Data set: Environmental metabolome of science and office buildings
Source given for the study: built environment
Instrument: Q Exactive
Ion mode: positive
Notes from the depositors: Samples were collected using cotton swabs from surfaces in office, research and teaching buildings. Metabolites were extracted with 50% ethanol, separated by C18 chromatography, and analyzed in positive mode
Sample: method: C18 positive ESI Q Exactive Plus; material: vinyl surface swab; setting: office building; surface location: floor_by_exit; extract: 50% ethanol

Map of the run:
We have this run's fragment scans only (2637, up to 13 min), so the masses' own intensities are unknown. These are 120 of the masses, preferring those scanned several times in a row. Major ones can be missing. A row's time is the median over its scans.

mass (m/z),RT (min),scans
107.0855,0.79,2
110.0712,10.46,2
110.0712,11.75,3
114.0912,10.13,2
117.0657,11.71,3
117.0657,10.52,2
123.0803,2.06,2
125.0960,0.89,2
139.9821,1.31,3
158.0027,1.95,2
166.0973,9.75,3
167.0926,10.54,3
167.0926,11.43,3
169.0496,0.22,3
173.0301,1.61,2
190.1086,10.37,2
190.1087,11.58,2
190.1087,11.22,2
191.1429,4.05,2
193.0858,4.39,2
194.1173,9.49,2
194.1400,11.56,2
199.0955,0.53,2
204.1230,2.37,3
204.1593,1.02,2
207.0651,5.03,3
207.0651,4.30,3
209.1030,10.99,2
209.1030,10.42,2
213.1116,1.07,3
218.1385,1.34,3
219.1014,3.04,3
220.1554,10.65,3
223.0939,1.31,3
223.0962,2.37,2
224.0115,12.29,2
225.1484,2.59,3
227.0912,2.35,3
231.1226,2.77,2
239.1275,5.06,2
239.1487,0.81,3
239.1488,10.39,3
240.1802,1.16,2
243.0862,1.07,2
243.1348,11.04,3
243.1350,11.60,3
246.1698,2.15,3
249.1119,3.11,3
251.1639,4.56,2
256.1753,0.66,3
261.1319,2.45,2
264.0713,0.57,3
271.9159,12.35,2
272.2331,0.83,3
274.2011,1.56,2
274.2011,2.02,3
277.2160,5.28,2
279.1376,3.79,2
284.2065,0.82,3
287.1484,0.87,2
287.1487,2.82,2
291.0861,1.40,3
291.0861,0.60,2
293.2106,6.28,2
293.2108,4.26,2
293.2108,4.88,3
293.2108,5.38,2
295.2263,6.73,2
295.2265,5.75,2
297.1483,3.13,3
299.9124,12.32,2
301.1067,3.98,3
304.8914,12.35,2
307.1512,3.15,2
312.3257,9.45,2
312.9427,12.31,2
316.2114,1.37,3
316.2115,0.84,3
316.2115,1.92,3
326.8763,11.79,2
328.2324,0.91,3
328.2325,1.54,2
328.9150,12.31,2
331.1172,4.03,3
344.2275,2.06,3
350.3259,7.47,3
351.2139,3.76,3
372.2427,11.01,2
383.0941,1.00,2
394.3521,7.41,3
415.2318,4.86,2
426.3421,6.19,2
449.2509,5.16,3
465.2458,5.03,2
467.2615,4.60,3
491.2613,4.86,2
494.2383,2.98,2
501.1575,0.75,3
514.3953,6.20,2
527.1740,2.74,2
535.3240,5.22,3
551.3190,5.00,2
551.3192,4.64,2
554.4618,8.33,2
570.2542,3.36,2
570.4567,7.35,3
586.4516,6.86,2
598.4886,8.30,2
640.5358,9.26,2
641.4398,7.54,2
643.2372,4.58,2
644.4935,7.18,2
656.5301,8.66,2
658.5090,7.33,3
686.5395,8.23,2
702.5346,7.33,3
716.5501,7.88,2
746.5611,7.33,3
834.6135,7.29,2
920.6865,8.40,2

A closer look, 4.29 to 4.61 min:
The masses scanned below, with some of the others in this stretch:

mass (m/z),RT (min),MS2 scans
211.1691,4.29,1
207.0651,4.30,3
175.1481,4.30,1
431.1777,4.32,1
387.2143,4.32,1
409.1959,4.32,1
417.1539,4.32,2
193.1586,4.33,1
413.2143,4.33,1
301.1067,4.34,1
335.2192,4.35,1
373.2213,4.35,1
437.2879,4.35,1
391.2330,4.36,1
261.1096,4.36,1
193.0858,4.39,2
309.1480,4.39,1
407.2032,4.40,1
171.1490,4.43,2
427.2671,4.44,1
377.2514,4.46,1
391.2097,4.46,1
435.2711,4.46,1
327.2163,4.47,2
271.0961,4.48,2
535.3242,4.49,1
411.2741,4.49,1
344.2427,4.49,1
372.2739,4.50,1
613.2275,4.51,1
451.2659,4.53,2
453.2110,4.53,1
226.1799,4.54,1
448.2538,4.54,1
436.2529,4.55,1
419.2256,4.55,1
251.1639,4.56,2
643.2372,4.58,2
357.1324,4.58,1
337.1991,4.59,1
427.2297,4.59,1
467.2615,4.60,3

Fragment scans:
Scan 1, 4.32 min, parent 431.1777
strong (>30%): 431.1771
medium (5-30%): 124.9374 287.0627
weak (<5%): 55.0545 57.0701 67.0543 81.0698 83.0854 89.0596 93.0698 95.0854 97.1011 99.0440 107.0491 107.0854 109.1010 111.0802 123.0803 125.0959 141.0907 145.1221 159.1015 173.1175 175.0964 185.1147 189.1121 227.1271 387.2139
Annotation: Low-mass fragments fit 173.1175 C9H17O3+, 159.1015 C8H15O3+, 145.1221 C8H17O2+, 141.0907 C8H13O2+, 125.0959 C8H13O+, 123.0803 C8H11O+, 111.0802 C7H11O+, 109.1010 C8H13+, 107.0854 C8H11+, 107.0491 C7H7O+, 99.0440 C5H7O2+, 97.1011 C7H13+, 95.0854 C7H11+, 93.0698 C7H9+, 89.0596 C4H9O2+, 83.0854 C6H11+, 81.0698 C6H9+, 67.0543 C5H7+, 55.0545 C4H7+. Often a marker: 89.0596 (polyethylene glycol unit); isomers are possible. No formula scored well. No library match.

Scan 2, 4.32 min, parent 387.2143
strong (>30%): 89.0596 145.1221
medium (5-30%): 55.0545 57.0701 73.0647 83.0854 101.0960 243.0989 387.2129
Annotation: Tentatively bis[2-(2-butoxyethoxy)ethyl] hydrogen phosphate, CCCCOCCOCCOP(=O)(O)OCCOCCOCCCC (C16H35O8P, [M+H]+). Class: Organic phosphoric acids and derivatives.
Candidates for C16H35O8P [M+H]+, with the chance of each: bis[2-(2-butoxyethoxy)ethyl] hydrogen phosphate, CCCCOCCOCCOP(=O)(O)OCCOCCOCCCC, p=68% | not listed, p=32%
Peaks: 55.0545 = C4H7+ | 57.0701 = C4H9+ | 73.0647 = C4H9O+ | 83.0854 = C6H11+ | 89.0596 = C4H9O2+ | 101.0960 = C6H13O+ | 145.1221 = C8H17O2+ | 243.0989 = C8H20O6P+ | 387.2129 = C16H36O8P+ (precursor)

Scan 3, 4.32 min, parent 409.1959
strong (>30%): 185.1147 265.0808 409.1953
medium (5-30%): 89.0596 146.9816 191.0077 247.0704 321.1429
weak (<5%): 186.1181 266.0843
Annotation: Comes out with scan 2, and the two masses fit one molecule, C16H35O8P, as [M+H]+ there and [M+Na]+ here. Tentatively bis[2-(2-butoxyethoxy)ethyl] hydrogen phosphate, CCCCOCCOCCOP(=O)(O)OCCOCCOCCCC (C16H35O8P, [M+Na]+). Class: Organic phosphoric acids and derivatives.
Candidates for C16H35O8P [M+Na]+, with the chance of each: bis[2-(2-butoxyethoxy)ethyl] hydrogen phosphate, CCCCOCCOCCOP(=O)(O)OCCOCCOCCCC, p=69% | not listed, p=31%
Peaks: 89.0596 = C4H9O2+ | 146.9816 = C2H5NaO4P+ | 185.1147 = C8H18NaO3+ | 191.0077 = C4H9NaO5P+ | 247.0704 = C8H17NaO5P+ | 265.0808 = C8H19NaO6P+ | 321.1429 = C12H27NaO6P+ (loss of C4H8O2) | 409.1953 = C16H35NaO8P+ (precursor)

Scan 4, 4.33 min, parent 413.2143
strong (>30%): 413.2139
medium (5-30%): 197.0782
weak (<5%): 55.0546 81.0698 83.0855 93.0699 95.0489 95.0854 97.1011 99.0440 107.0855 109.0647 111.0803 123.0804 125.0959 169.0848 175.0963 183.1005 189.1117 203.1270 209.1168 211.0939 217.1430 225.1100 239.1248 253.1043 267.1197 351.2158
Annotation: Likely formula C19H34O8 ([M+Na]+, ion C19H34NaO8+).
Peaks: 55.0546 = C4H7+ | 81.0698 = C6H9+ | 83.0855 = C6H11+ | 93.0699 = C7H9+ | 95.0489 = C6H7O+ | 95.0854 = C7H11+ | 97.1011 = C7H13+ | 99.0440 = C5H7O2+ | 107.0855 = C8H11+ | 109.0647 = C7H9O+ | 111.0803 = C7H11O+ | 123.0804 = C8H11O+ | 125.0959 = C8H13O+ | 169.0848 = C9H13O3+ | 175.0963 = C8H15O4+ | 183.1005 = C10H15O3+ | 189.1117 = C9H17O4+ | 197.0782 = C8H14NaO4+ | 203.1270 = C10H19O4+ | 209.1168 = C12H17O3+ | 211.0939 = C9H16NaO4+ | 217.1430 = C11H21O4+ | 225.1100 = C10H18NaO4+ | 239.1248 = C11H20NaO4+ | 253.1043 = C11H18NaO5+ | 267.1197 = C12H20NaO5+ | 413.2139 = C19H34NaO8+ (precursor)

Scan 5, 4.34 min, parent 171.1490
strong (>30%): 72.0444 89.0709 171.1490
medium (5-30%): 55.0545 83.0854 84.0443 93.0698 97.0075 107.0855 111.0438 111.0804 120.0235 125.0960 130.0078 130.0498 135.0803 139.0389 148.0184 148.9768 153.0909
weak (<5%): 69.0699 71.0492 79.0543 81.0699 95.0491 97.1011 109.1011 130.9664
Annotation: Likely formula C9H18N2O ([M+H]+, ion C9H19N2O+). This scan alone may not settle the call.
Peaks: 55.0545 = C4H7+ | 69.0699 = C5H9+ | 71.0492 = C4H7O+ | 72.0444 = C3H6NO+ (loss of C6H13N) | 79.0543 = C6H7+ | 81.0699 = C6H9+ (loss of C3H10N2O) | 83.0854 = C6H11+ (loss of C3H8N2O) | 84.0443 = C4H6NO+ (loss of C5H13N) | 89.0709 = C3H9N2O+ (loss of C6H10) | 93.0698 = C7H9+ | 97.1011 = C7H13+ (loss of C2H6N2O) | 107.0855 = C8H11+ | 109.1011 = C8H13+ (loss of CH6N2O) | 111.0804 = C7H11O+ (loss of C2H8N2) | 125.0960 = C8H13O+ (loss of CH6N2) | 171.1490 = C9H19N2O+ (precursor)

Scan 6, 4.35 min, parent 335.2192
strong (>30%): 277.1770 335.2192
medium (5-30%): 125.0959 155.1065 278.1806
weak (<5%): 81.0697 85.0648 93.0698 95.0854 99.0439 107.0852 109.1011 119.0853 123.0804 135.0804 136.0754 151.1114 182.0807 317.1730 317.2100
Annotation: Best ion formula, uncertain: C18H32NaO4+. The call may need more than this one scan.
Peaks: 81.0697 = C6H9+ | 85.0648 = C5H9O+ | 93.0698 = C7H9+ | 95.0854 = C7H11+ | 99.0439 = C5H7O2+ | 107.0852 = C8H11+ | 109.1011 = C8H13+ | 119.0853 = C9H11+ | 123.0804 = C8H11O+ | 125.0959 = C8H13O+ | 135.0804 = C9H11O+ | 151.1114 = C10H15O+ | 155.1065 = C9H15O2+ | 277.1770 = C15H26NaO3+ (loss of C3H6O) | 335.2192 = C18H32NaO4+ (precursor)

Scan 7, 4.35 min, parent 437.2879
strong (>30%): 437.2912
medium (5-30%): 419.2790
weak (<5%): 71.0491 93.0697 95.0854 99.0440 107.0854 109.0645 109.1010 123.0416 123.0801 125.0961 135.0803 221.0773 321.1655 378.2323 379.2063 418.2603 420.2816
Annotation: Formula candidates: C25H41O6+ 0.74. Assuming C25H41O6+: assigned ions: 419.2790 C25H39O5+, 135.0803 C9H11O+, 125.0961 C8H13O+, 123.0801 C8H11O+, 109.1010 C8H13+, 109.0645 C7H9O+, 107.0854 C8H11+, 99.0440 C5H7O2+, 95.0854 C7H11+, 93.0697 C7H9+, 71.0491 C4H7O+. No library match.

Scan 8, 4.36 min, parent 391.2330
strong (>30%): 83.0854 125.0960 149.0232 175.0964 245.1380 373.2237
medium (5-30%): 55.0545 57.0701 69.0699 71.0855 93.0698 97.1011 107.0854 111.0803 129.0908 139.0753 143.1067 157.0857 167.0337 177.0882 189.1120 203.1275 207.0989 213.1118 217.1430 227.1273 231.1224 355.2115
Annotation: Appears at about the same time as scan 4, and the two masses fit one molecule, C19H34O8, as [M+Na]+ there and [M+H]+ here. That would make the ion C19H35O8+.
Peaks: 55.0545 = C4H7+ | 57.0701 = C4H9+ | 69.0699 = C5H9+ | 71.0855 = C5H11+ | 83.0854 = C6H11+ | 93.0698 = C7H9+ | 97.1011 = C7H13+ | 107.0854 = C8H11+ | 111.0803 = C7H11O+ | 125.0960 = C8H13O+ | 129.0908 = C7H13O2+ | 139.0753 = C8H11O2+ | 143.1067 = C8H15O2+ | 149.0232 = C8H5O3+ | 157.0857 = C8H13O3+ | 167.0337 = C8H7O4+ | 175.0964 = C8H15O4+ | 189.1120 = C9H17O4+ | 203.1275 = C10H19O4+ | 213.1118 = C11H17O4+ | 217.1430 = C11H21O4+ | 227.1273 = C12H19O4+ | 231.1224 = C11H19O5+ | 245.1380 = C12H21O5+ | 355.2115 = C19H31O6+ (loss of 2 H2O)

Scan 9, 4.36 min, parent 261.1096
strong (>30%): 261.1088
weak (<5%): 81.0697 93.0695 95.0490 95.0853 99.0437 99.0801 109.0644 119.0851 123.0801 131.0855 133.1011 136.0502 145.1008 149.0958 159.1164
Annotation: Likely formula C13H18O4 ([M+Na]+, ion C13H18NaO4+).
Peaks: 81.0697 = C6H9+ | 93.0695 = C7H9+ | 95.0490 = C6H7O+ | 95.0853 = C7H11+ | 99.0437 = C5H7O2+ | 99.0801 = C6H11O+ | 109.0644 = C7H9O+ | 119.0851 = C9H11+ | 123.0801 = C8H11O+ | 131.0855 = C10H11+ | 133.1011 = C10H13+ | 145.1008 = C11H13+ | 149.0958 = C10H13O+ | 159.1164 = C12H15+ | 261.1088 = C13H18NaO4+ (precursor)

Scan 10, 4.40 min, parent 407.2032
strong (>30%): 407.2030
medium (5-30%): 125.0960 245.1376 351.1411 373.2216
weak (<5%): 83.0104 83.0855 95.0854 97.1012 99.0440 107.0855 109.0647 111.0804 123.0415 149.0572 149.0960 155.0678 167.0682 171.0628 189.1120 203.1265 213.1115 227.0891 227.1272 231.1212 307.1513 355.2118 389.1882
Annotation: Best ion formula, uncertain: C20H32NaO7+.
Peaks: 83.0104 = C2H4NaO2+ | 83.0855 = C6H11+ | 95.0854 = C7H11+ | 97.1012 = C7H13+ | 99.0440 = C5H7O2+ | 107.0855 = C8H11+ | 109.0647 = C7H9O+ | 111.0804 = C7H11O+ | 123.0415 = C5H8NaO2+ | 125.0960 = C8H13O+ | 149.0572 = C7H10NaO2+ | 149.0960 = C10H13O+ | 155.0678 = C6H12NaO3+ | 167.0682 = C7H12NaO3+ | 171.0628 = C6H12NaO4+ | 189.1120 = C9H17O4+ | 213.1115 = C11H17O4+ | 227.0891 = C9H16NaO5+ | 227.1272 = C12H19O4+ | 245.1376 = C12H21O5+ | 307.1513 = C15H24NaO5+ | 351.1411 = C16H24NaO7+ (loss of C4H8) | 355.2118 = C19H31O6+ (loss of CHNaO) | 407.2030 = C20H32NaO7+ (precursor)

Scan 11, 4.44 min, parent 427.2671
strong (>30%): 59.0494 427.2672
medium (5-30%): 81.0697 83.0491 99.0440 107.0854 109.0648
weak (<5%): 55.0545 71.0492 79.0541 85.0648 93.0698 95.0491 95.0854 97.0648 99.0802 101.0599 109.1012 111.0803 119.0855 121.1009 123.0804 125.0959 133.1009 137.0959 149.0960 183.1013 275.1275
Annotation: Low-mass fragments fit 149.0960 C10H13O+, 137.0959 C9H13O+, 133.1009 C10H13+, 125.0959 C8H13O+, 123.0804 C8H11O+, 121.1009 C9H13+, 119.0855 C9H11+, 111.0803 C7H11O+, 109.1012 C8H13+, 109.0648 C7H9O+, 107.0854 C8H11+, 101.0599 C5H9O2+, 99.0802 C6H11O+, 99.0440 C5H7O2+, 97.0648 C6H9O+, 95.0854 C7H11+, 95.0491 C6H7O+, 93.0698 C7H9+, 85.0648 C5H9O+, 83.0491 C5H7O+, 81.0697 C6H9+, 79.0541 C6H7+, 71.0492 C4H7O+, 59.0494 C3H7O+, 55.0545 C4H7+. Formula candidates: C23H39O7+ 0.28. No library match. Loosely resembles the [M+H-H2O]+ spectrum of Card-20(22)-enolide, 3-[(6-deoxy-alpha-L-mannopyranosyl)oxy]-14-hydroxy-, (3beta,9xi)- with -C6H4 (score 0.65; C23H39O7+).

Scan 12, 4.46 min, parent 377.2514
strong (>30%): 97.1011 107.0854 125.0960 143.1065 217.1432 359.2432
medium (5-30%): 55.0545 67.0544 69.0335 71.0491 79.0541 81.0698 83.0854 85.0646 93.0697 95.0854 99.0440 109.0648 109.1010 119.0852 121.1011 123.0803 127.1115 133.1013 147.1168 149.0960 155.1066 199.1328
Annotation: Best ion formula, uncertain: C19H37O7+.
Peaks: 55.0545 = C4H7+ | 67.0544 = C5H7+ | 69.0335 = C4H5O+ | 71.0491 = C4H7O+ | 79.0541 = C6H7+ | 81.0698 = C6H9+ | 83.0854 = C6H11+ | 85.0646 = C5H9O+ | 93.0697 = C7H9+ | 95.0854 = C7H11+ | 97.1011 = C7H13+ | 99.0440 = C5H7O2+ | 107.0854 = C8H11+ | 109.0648 = C7H9O+ | 109.1010 = C8H13+ | 119.0852 = C9H11+ | 121.1011 = C9H13+ | 123.0803 = C8H11O+ | 125.0960 = C8H13O+ | 127.1115 = C8H15O+ | 133.1013 = C10H13+ | 143.1065 = C8H15O2+ | 147.1168 = C11H15+ | 149.0960 = C10H13O+ | 155.1066 = C9H15O2+ | 199.1328 = C11H19O3+ | 217.1432 = C11H21O4+ | 359.2432 = C19H35O6+ (loss of H2O)

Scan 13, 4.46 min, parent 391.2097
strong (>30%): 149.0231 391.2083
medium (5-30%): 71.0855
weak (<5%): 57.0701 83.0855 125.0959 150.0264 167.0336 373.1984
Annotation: Best ion formula, uncertain: C20H32NaO6+.
Peaks: 57.0701 = C4H9+ | 71.0855 = C5H11+ | 83.0855 = C6H11+ | 125.0959 = C8H13O+ | 149.0231 = C8H5O3+ | 167.0336 = C8H7O4+ | 373.1984 = C20H30NaO5+ (loss of H2O) | 391.2083 = C20H32NaO6+ (precursor)

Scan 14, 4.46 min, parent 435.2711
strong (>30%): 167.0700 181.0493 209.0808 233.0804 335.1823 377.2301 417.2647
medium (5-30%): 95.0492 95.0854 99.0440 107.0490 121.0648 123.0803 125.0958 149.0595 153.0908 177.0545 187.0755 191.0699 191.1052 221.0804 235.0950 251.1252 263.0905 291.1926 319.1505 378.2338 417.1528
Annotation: Low-mass fragments fit 125.0958 C8H13O+, 123.0803 C8H11O+, 121.0648 C8H9O+, 107.0490 C7H7O+, 99.0440 C5H7O2+, 95.0854 C7H11+, 95.0492 C6H7O+. Formula candidates: C23H40NaO6+ 0.15. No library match.

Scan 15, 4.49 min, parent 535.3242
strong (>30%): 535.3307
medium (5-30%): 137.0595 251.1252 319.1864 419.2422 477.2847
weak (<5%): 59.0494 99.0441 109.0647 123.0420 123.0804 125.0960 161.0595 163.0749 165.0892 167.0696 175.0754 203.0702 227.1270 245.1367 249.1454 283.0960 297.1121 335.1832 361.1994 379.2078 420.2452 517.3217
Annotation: Low-mass fragments fit 125.0960 C8H13O+, 123.0804 C8H11O+, 109.0647 C7H9O+, 99.0441 C5H7O2+, 59.0494 C3H7O+. No formula scored well. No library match.

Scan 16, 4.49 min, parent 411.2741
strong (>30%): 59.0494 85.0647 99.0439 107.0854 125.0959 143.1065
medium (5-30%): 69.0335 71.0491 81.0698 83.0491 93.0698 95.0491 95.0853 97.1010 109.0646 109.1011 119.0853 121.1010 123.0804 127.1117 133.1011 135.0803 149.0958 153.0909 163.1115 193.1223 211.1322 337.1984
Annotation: Likely formula C23H38O6 ([M+H]+, ion C23H39O6+).
Peaks: 59.0494 = C3H7O+ | 69.0335 = C4H5O+ | 71.0491 = C4H7O+ | 81.0698 = C6H9+ | 83.0491 = C5H7O+ | 85.0647 = C5H9O+ | 93.0698 = C7H9+ | 95.0491 = C6H7O+ | 95.0853 = C7H11+ | 97.1010 = C7H13+ | 99.0439 = C5H7O2+ | 107.0854 = C8H11+ | 109.0646 = C7H9O+ | 109.1011 = C8H13+ | 119.0853 = C9H11+ | 121.1010 = C9H13+ | 123.0804 = C8H11O+ | 125.0959 = C8H13O+ | 127.1117 = C8H15O+ | 133.1011 = C10H13+ | 135.0803 = C9H11O+ | 143.1065 = C8H15O2+ | 149.0958 = C10H13O+ | 153.0909 = C9H13O2+ | 163.1115 = C11H15O+ | 193.1223 = C12H17O2+ | 211.1322 = C12H19O3+

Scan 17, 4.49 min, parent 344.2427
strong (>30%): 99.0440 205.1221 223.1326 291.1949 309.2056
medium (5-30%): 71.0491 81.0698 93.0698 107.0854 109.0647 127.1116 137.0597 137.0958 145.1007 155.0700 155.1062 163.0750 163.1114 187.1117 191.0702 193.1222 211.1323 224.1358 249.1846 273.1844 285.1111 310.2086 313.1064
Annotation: Likely formula C18H30O5 ([M+NH4]+, ion C18H34NO5+).
Peaks: 71.0491 = C4H7O+ | 81.0698 = C6H9+ | 93.0698 = C7H9+ | 99.0440 = C5H7O2+ | 107.0854 = C8H11+ | 109.0647 = C7H9O+ | 127.1116 = C8H15O+ | 137.0597 = C8H9O2+ | 137.0958 = C9H13O+ | 145.1007 = C11H13+ | 155.0700 = C8H11O3+ | 155.1062 = C9H15O2+ | 163.0750 = C10H11O2+ | 163.1114 = C11H15O+ | 187.1117 = C13H15O+ | 211.1323 = C12H19O3+ | 249.1846 = C16H25O2+ | 273.1844 = C18H25O2+ | 291.1949 = C18H27O3+ (loss of 2 H2O + NH3) | 309.2056 = C18H29O4+ (loss of H2O + NH3)

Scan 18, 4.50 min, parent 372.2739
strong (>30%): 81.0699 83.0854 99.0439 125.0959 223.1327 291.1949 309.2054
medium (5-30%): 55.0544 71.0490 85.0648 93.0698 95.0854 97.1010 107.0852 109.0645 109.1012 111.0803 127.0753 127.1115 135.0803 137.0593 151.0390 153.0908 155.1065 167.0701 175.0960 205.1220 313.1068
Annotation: Likely formula C20H34O5 ([M+NH4]+, ion C20H38NO5+).
Peaks: 55.0544 = C4H7+ | 71.0490 = C4H7O+ | 81.0699 = C6H9+ | 83.0854 = C6H11+ | 85.0648 = C5H9O+ | 93.0698 = C7H9+ | 95.0854 = C7H11+ | 97.1010 = C7H13+ | 99.0439 = C5H7O2+ | 107.0852 = C8H11+ | 109.0645 = C7H9O+ | 109.1012 = C8H13+ | 111.0803 = C7H11O+ | 125.0959 = C8H13O+ | 127.0753 = C7H11O2+ | 127.1115 = C8H15O+ | 135.0803 = C9H11O+ | 137.0593 = C8H9O2+ | 151.0390 = C8H7O3+ | 153.0908 = C9H13O2+ | 155.1065 = C9H15O2+ | 167.0701 = C9H11O3+ | 175.0960 = C8H15O4+ | 291.1949 = C18H27O3+ | 309.2054 = C18H29O4+

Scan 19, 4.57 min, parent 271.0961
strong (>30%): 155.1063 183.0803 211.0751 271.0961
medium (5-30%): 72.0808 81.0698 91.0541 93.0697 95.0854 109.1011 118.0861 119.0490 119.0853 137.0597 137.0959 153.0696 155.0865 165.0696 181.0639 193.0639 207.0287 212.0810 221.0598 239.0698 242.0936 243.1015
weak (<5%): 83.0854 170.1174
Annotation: Likely formula C16H14O4 ([M+H]+, ion C16H15O4+).
Peaks: 81.0698 = C6H9+ | 91.0541 = C7H7+ | 93.0697 = C7H9+ | 119.0490 = C8H7O+ | 119.0853 = C9H11+ | 137.0597 = C8H9O2+ | 153.0696 = C12H9+ | 165.0696 = C13H9+ | 181.0639 = C13H9O+ (loss of C3H6O3) | 183.0803 = C13H11O+ (loss of C3H4O3) | 193.0639 = C14H9O+ (loss of C2H6O3) | 211.0751 = C14H11O2+ (loss of C2H4O2) | 221.0598 = C15H9O2+ | 239.0698 = C15H11O3+ (loss of CH4O) | 242.0936 = C15H14O3+• | 243.1015 = C15H15O3+ (loss of CO) | 271.0961 = C16H15O4+ (precursor)

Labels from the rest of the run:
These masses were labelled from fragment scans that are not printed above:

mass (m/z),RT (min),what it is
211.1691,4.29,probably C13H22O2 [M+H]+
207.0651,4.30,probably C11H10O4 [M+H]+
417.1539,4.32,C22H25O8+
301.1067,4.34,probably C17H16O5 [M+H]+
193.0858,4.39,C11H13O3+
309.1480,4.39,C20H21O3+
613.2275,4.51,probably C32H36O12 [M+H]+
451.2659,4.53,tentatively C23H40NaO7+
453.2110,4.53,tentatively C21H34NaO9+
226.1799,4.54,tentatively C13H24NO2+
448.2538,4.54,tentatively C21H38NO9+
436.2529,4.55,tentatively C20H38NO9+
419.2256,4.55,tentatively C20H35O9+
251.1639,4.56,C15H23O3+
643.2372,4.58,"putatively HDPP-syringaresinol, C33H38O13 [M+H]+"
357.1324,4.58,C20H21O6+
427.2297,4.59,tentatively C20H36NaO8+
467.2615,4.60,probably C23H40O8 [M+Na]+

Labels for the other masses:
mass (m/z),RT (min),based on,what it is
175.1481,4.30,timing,probably [M+H-2H2O]+ of the molecule that gives 211.1691 (C13H22O2)
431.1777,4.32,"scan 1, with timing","probably [M+2Na-H]+ of the molecule that gives 387.2143 (C16H35O8P), usually a lab contaminant"
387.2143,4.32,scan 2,"tentatively bis[2-(2-butoxyethoxy)ethyl] hydrogen phosphate, C16H35O8P [M+H]+, usually a lab contaminant"
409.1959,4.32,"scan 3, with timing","probably [M+Na]+ of the molecule that gives 387.2143 (C16H35O8P), usually a lab contaminant"
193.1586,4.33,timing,probably [M+H-H2O]+ of the molecule that gives 211.1691 (C13H22O2)
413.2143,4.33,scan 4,probably C19H34O8 [M+Na]+
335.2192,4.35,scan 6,tentatively C18H32NaO4+
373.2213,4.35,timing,probably [M+H-H2O]+ of the molecule that gives 413.2143 (C19H34O8)
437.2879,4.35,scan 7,unassigned
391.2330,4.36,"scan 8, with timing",probably [M+H]+ of the molecule that gives 413.2143 (C19H34O8)
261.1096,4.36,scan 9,probably C13H18O4 [M+Na]+
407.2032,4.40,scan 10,tentatively C20H32NaO7+
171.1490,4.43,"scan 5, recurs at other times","probably C9H18N2O [M+H]+ (perhaps background, or a peak's tail)"
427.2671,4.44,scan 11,unassigned
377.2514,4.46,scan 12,tentatively C19H37O7+
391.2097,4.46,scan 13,tentatively C20H32NaO6+
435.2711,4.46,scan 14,unassigned
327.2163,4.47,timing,probably [M+H]+ of the molecule that gives 344.2427 (C18H30O5)
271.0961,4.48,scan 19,probably C16H14O4 [M+H]+
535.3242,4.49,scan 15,unassigned
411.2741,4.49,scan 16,probably C23H38O6 [M+H]+
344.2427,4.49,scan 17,probably C18H30O5 [M+NH4]+
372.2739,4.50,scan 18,probably C20H34O5 [M+NH4]+
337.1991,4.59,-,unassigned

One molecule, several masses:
- At 4.29 min, 3 masses probably come from one molecule, C13H22O2: 211.1691 [M+H]+, 193.1586 [M+H-H2O]+ and 175.1481 [M+H-2H2O]+.
- At 4.32 min, 3 masses probably come from one molecule, tentatively bis[2-(2-butoxyethoxy)ethyl] hydrogen phosphate (C16H35O8P), usually a lab contaminant: 387.2143 [M+H]+, 409.1959 [M+Na]+ and 431.1777 [M+2Na-H]+.
- At 4.33 min, 3 masses probably come from one molecule, C19H34O8: 413.2143 [M+Na]+, 391.2330 [M+H]+ and 373.2213 [M+H-H2O]+.
- At 4.49 min, 2 masses probably come from one molecule, C18H30O5: 344.2427 [M+NH4]+ and 327.2163 [M+H]+.